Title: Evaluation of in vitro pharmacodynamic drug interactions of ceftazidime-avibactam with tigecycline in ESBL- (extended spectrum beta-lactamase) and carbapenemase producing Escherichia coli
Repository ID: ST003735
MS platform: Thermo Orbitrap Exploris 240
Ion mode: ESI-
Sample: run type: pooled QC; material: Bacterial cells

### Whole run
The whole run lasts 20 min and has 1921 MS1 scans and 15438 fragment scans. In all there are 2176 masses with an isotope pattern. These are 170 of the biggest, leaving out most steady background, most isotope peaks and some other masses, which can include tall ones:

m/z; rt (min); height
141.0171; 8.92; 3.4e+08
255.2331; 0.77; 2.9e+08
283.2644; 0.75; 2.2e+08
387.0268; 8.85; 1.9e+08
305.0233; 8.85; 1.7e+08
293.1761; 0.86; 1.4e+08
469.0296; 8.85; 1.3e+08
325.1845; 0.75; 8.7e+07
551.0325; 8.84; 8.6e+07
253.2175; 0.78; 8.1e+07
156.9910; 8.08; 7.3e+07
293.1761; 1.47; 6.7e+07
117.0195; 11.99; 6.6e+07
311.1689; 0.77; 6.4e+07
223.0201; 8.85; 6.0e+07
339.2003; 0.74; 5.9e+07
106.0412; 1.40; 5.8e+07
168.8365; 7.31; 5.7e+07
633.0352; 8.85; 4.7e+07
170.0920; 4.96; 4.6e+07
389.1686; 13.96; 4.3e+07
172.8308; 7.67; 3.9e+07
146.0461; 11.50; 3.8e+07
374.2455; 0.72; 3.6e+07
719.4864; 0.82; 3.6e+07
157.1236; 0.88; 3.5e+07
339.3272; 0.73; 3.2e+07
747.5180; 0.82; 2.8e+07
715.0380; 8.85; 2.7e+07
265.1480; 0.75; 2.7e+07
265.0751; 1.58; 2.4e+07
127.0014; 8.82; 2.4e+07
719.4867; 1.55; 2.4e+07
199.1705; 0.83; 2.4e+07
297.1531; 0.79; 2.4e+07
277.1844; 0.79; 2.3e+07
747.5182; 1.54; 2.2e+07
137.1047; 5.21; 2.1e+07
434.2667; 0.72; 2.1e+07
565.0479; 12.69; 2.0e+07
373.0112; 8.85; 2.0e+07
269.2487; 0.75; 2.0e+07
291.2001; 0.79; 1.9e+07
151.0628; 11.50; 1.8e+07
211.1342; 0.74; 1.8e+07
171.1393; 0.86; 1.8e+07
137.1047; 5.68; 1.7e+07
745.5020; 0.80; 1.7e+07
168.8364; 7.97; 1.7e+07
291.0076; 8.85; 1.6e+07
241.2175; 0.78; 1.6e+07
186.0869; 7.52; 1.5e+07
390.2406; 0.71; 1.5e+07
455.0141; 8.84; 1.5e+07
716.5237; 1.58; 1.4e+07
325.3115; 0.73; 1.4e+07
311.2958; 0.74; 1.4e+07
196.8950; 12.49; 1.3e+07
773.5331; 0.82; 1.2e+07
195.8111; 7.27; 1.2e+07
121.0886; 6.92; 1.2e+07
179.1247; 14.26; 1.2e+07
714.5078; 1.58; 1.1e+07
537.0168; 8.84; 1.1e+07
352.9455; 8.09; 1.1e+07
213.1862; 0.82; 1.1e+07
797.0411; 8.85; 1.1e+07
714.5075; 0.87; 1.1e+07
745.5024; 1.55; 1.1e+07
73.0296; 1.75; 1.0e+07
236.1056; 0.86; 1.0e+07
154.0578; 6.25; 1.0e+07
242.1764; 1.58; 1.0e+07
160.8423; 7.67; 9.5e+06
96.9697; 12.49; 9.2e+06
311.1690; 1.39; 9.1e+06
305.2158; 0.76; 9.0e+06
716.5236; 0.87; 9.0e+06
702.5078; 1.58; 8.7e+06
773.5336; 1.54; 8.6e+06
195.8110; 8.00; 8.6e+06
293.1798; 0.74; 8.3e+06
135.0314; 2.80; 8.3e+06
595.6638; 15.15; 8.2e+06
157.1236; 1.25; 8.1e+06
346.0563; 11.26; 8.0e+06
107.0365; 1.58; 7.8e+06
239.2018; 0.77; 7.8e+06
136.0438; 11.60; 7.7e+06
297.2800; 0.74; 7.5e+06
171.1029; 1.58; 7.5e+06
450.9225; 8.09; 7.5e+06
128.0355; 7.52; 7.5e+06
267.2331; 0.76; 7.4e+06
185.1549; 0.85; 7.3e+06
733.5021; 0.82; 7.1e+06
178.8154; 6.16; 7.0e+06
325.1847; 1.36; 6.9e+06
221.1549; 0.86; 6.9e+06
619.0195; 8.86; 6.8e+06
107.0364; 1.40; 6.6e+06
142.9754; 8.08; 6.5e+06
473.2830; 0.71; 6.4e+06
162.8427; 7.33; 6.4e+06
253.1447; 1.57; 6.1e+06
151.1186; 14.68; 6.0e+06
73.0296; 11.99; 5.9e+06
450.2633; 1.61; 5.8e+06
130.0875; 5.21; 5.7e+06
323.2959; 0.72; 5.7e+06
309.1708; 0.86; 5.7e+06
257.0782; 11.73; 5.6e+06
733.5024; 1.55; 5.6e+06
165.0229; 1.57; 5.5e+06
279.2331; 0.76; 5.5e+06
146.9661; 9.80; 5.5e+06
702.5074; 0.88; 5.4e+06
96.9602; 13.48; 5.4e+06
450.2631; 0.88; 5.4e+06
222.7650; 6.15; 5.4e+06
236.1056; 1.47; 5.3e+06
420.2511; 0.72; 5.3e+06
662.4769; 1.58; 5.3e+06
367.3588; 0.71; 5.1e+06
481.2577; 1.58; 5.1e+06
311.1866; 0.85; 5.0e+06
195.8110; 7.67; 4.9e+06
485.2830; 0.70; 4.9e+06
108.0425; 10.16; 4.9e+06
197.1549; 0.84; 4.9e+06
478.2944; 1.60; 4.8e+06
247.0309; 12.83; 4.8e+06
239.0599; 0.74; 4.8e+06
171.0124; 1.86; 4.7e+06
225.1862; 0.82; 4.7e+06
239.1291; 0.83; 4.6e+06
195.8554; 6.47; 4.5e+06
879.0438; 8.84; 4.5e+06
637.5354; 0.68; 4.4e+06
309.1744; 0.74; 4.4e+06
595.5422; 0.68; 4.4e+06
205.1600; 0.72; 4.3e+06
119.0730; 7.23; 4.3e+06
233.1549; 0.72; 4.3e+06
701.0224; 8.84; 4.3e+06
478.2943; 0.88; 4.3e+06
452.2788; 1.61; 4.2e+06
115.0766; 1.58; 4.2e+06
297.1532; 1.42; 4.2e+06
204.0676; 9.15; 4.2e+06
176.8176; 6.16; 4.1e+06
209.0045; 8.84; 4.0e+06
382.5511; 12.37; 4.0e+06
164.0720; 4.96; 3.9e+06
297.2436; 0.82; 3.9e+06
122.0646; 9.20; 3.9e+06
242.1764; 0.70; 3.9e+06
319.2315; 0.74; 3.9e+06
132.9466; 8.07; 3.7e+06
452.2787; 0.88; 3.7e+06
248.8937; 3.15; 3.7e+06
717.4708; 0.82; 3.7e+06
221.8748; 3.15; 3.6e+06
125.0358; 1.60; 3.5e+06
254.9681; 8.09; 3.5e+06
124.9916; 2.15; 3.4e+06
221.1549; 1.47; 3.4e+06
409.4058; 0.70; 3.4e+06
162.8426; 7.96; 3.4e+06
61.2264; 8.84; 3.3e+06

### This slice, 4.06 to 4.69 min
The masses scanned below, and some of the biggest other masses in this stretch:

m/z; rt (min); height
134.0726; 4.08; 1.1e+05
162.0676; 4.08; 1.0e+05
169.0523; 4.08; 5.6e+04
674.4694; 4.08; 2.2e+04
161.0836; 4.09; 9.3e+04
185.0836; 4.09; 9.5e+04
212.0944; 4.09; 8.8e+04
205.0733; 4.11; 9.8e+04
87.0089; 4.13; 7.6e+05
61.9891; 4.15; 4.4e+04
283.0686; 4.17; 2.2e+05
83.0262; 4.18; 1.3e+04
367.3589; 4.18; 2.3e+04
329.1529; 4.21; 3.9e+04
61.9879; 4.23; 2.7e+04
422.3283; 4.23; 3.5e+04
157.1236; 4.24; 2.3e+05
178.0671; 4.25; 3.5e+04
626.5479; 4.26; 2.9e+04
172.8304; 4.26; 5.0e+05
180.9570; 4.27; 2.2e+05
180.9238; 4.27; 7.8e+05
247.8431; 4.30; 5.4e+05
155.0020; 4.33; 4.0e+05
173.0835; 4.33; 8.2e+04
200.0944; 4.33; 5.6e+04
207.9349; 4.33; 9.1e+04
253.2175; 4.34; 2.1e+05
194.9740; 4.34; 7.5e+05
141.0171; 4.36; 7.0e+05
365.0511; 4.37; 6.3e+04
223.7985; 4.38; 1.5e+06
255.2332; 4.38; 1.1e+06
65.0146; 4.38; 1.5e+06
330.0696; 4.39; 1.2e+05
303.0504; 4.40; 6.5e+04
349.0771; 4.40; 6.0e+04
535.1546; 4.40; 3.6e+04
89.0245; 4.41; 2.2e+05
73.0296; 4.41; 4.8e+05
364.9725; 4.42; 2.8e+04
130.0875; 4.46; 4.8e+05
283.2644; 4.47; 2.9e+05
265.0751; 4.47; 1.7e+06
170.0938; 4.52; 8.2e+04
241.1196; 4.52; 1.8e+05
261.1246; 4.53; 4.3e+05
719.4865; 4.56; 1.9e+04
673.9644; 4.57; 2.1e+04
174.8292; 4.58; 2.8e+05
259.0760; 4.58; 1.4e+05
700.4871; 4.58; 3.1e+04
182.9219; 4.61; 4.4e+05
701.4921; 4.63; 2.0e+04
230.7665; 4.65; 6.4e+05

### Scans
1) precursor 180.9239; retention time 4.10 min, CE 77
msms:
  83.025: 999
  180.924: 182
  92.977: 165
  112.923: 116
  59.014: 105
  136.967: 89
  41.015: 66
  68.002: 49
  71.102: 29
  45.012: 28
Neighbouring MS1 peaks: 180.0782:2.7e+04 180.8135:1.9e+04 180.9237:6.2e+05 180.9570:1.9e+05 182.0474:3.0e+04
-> No annotation.

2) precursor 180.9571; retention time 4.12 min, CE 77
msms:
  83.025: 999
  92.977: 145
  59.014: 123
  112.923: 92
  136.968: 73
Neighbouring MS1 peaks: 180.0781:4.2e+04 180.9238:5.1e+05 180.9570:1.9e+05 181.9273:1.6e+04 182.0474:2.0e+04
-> Unknown. The spectrum may be mixed.

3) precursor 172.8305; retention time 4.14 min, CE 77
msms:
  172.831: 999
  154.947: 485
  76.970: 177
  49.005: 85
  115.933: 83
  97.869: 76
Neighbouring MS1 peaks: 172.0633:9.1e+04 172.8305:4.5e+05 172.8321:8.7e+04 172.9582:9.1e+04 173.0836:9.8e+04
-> Reads as inorganic or metal-containing ion.

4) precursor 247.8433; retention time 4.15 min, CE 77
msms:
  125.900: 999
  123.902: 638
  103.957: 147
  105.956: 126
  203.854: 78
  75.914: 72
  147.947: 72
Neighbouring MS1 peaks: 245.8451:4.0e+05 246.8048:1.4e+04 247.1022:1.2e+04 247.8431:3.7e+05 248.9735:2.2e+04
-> Reads as inorganic or metal-containing ion.

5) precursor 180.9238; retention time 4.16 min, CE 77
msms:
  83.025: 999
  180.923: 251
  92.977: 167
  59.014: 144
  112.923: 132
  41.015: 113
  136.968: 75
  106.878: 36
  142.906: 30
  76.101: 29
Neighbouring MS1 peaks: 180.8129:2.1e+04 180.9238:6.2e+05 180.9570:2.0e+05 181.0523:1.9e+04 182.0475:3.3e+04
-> Unknown.

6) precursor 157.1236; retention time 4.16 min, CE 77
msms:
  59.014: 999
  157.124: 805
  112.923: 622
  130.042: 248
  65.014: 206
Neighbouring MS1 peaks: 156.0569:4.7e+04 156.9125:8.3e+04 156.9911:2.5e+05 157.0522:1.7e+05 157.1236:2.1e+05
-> C9H17O2-; most likely C9H18O2 as [M-H]-. No structure assigned. The spectrum may be mixed.

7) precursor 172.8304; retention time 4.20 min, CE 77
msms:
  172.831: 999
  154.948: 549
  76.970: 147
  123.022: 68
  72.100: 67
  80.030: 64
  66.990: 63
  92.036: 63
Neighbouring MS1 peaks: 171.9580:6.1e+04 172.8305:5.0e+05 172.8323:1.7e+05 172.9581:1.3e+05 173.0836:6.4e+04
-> Reads as inorganic or metal-containing ion. This scan alone may not settle the call.

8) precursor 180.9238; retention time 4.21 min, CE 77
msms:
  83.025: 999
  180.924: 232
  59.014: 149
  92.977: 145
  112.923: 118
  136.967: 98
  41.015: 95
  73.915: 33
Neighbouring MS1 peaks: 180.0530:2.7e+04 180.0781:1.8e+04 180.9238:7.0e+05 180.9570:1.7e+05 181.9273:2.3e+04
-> No confident match or formula.

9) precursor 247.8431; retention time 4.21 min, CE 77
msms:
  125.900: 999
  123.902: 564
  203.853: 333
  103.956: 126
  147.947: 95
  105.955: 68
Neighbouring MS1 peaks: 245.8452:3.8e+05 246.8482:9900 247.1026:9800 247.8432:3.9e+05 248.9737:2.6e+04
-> Reads as inorganic or metal-containing ion.

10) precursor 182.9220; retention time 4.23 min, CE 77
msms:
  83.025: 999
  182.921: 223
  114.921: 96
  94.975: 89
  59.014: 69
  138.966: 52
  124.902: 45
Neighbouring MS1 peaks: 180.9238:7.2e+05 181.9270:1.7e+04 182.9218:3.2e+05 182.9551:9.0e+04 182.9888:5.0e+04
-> No confident match or formula.

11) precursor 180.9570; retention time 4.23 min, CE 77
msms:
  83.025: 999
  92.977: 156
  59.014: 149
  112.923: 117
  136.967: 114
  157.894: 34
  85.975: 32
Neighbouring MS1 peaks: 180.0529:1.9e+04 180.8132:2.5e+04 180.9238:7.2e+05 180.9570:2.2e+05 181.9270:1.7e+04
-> Not annotated. The spectrum may be mixed.

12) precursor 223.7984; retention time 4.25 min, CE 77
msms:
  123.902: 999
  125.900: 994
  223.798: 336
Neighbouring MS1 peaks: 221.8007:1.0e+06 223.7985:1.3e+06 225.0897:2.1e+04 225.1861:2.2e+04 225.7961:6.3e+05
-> Reads as inorganic or metal-containing ion. This scan alone may not settle the call.

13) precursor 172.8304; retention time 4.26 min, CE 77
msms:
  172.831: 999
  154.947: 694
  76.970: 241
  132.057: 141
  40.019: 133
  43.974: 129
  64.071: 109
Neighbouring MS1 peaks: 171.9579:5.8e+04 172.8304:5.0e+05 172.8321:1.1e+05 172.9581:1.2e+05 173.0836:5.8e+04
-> Reads as inorganic or metal-containing ion. This scan alone may not settle the call.

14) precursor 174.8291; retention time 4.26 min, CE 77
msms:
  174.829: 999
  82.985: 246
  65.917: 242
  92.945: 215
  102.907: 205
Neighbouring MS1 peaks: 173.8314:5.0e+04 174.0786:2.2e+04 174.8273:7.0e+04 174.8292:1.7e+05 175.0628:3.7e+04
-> Reads as inorganic or metal-containing ion.

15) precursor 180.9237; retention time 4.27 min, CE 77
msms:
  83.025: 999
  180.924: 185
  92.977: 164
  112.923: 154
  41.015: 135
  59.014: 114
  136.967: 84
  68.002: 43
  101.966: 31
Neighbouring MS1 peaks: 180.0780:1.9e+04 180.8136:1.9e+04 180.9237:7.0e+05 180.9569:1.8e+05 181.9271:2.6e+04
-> Unknown.

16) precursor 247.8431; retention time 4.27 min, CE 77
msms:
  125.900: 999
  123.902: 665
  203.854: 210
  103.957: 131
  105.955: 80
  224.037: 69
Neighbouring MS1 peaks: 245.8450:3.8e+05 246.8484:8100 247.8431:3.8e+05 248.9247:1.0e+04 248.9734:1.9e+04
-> Reads as inorganic or metal-containing ion.

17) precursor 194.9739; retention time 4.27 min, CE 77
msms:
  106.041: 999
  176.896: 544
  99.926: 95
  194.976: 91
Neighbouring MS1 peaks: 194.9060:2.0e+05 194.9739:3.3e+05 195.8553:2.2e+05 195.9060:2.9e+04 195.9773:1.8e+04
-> Reads as inorganic or metal-containing ion. This scan alone may not settle the call.

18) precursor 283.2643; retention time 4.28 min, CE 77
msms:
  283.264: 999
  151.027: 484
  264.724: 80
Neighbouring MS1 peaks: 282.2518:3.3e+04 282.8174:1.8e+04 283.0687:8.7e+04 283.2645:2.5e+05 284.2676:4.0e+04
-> Composition C18H35O2-; not identified further. This scan alone may not settle the call.

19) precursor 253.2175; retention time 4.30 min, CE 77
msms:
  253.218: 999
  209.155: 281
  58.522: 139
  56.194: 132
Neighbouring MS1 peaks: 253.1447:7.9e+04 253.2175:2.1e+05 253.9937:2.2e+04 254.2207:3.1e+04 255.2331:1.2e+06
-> C16H29O2-; most likely C16H30O2 as [M-H]-. No structure assigned. This scan alone may not settle the call.
Peaks:
  m/z 253.218 C16H29O2- precursor
  m/z 209.155 C13H21O2- (loss of C3H8)

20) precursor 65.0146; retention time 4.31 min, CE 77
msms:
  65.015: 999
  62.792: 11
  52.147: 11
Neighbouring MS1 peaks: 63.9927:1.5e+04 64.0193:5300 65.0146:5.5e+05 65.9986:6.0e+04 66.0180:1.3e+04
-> Ion formula probably C3HN2-. This scan alone may not settle the call.

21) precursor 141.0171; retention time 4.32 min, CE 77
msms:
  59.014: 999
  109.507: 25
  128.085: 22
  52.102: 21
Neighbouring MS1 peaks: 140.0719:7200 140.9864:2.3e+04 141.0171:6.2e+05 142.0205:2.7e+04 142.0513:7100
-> Ion formula probably C4H6NaO4-. Another ion of the same compound would help confirm this.
Peaks:
  m/z 59.014 C2H3O2- (loss of C2H3NaO2)

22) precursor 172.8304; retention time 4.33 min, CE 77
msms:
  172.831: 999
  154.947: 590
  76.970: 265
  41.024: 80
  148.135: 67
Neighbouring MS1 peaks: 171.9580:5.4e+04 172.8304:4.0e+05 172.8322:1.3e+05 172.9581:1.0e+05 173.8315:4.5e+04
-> Reads as inorganic or metal-containing ion.

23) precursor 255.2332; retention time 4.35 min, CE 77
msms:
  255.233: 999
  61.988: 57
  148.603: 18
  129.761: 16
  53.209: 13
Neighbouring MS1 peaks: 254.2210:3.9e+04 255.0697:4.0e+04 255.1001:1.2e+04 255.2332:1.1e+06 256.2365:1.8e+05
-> Composition C16H31O2-; not identified further. This scan alone may not settle the call.

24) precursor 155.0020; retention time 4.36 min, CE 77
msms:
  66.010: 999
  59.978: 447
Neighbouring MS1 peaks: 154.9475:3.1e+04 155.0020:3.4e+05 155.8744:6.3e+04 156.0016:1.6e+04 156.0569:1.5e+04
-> Ion formula probably C3H7O5S-. This scan alone may not settle the call.

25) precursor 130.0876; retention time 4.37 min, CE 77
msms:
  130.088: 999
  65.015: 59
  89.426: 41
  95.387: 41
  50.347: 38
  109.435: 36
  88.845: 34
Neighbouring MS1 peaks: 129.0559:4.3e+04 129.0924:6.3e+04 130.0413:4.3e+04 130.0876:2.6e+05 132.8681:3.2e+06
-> Composition C6H12NO2-; not identified further. This scan alone may not settle the call.

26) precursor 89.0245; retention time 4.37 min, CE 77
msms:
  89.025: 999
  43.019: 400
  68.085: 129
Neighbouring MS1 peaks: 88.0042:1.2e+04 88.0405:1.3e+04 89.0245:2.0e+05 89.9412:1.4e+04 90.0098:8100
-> Composition C3H5O3-; not identified further. This scan alone may not settle the call.
Peaks:
  m/z 89.025 C3H5O3- precursor
  m/z 43.019 C2H3O- (loss of CH2O2)

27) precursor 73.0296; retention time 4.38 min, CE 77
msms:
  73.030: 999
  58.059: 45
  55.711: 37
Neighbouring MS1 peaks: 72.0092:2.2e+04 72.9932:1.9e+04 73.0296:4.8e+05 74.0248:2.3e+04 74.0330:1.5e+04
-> Composition C3H5O2-; not identified further. This scan alone may not settle the call.

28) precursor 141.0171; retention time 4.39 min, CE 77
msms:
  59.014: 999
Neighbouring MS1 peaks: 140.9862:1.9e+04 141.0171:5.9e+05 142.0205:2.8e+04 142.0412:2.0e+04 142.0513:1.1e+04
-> Ion formula probably C4H6NaO4-. Another ion of the same compound would help confirm this.
Peaks:
  m/z 59.014 C2H3O2- (loss of C2H3NaO2)

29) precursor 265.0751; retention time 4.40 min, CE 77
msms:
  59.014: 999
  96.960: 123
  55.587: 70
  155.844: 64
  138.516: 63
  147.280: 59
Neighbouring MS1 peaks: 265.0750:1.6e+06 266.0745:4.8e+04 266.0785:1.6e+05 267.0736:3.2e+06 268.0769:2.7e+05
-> Ion formula probably C10H17O6S-.
Peaks:
  m/z 96.960 HO4S-
  m/z 59.014 C2H3O2-

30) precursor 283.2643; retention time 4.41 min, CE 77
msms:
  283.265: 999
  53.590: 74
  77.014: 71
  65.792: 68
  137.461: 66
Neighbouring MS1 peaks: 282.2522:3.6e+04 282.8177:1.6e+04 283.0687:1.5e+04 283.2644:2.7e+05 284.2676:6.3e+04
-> Composition C18H35O2-; not identified further. This scan alone may not settle the call.

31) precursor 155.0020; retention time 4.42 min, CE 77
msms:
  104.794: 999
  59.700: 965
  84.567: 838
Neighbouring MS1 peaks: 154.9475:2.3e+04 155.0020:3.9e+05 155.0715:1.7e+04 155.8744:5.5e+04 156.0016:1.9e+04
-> Ion formula probably C3H7O5S-. This scan alone may not settle the call. Some main peaks are unassigned, so the spectrum may be mixed.

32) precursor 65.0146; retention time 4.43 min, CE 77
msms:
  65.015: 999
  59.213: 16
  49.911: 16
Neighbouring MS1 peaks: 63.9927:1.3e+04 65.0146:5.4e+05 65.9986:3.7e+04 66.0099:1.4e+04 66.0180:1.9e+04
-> Composition C3HN2-; not identified further. Another ion of the same compound would help confirm this.

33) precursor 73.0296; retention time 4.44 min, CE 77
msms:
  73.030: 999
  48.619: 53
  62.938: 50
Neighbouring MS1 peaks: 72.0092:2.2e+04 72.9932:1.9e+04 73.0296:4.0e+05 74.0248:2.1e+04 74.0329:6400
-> Composition C3H5O2-; not identified further. This scan alone may not settle the call.

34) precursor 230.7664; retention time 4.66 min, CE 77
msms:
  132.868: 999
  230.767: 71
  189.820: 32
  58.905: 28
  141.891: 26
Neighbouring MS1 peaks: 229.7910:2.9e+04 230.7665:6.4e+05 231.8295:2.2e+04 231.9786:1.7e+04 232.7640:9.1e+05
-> Reads as inorganic or metal-containing ion.

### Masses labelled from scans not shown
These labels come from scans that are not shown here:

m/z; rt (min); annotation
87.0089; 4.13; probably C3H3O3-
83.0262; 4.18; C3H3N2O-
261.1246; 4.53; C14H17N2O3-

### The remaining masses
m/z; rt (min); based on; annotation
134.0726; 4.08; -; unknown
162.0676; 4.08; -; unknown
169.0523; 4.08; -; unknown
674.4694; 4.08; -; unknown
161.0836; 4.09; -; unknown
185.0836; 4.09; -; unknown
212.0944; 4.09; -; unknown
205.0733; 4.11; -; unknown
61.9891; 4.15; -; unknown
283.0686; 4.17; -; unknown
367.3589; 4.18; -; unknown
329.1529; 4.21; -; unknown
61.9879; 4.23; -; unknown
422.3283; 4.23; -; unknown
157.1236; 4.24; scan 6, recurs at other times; probably C9H18O2 [M-H]- (the spectrum may be mixed) (perhaps background, or a peak's tail)
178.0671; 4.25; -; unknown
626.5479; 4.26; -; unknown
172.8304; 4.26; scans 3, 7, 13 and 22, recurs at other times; probably an inorganic or metal-containing ion (perhaps background, or a peak's tail)
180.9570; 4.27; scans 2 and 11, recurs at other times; unknown (perhaps background, or a peak's tail)
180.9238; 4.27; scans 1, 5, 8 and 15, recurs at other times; unknown (perhaps background, or a peak's tail)
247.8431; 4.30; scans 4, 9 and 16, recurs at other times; probably an inorganic or metal-containing ion (perhaps background, or a peak's tail)
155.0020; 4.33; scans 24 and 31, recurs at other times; tentatively C3H7O5S- (perhaps background, or a peak's tail)
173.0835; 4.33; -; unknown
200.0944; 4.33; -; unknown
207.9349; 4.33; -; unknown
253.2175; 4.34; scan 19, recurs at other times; probably C16H30O2 [M-H]- (perhaps background, or a peak's tail)
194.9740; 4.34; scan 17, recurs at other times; probably an inorganic or metal-containing ion (perhaps background, or a peak's tail)
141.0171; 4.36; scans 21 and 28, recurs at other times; tentatively C4H6NaO4- (perhaps background, or a peak's tail)
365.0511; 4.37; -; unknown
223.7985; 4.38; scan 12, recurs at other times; probably an inorganic or metal-containing ion (perhaps background, or a peak's tail)
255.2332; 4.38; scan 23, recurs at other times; probably C16H31O2- (perhaps background, or a peak's tail)
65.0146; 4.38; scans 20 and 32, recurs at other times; tentatively C3HN2- (perhaps background, or a peak's tail)
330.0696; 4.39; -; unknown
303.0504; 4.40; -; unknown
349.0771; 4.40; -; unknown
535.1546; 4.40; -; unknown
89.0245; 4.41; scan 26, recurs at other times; probably C3H5O3- (perhaps background, or a peak's tail)
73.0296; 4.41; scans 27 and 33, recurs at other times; probably C3H5O2- (perhaps background, or a peak's tail)
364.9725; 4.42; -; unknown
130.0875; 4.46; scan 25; probably C6H12NO2-
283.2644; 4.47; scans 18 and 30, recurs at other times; probably C18H35O2- (perhaps background, or a peak's tail)
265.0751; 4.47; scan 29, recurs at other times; tentatively C10H17O6S- (perhaps background, or a peak's tail)
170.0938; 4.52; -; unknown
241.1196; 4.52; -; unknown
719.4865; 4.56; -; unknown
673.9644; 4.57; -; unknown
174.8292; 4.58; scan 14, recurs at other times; probably an inorganic or metal-containing ion (perhaps background, or a peak's tail)
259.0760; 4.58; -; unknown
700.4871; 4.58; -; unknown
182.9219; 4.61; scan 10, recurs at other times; unknown (perhaps background, or a peak's tail)
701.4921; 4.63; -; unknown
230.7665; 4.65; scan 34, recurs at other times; probably an inorganic or metal-containing ion (perhaps background, or a peak's tail)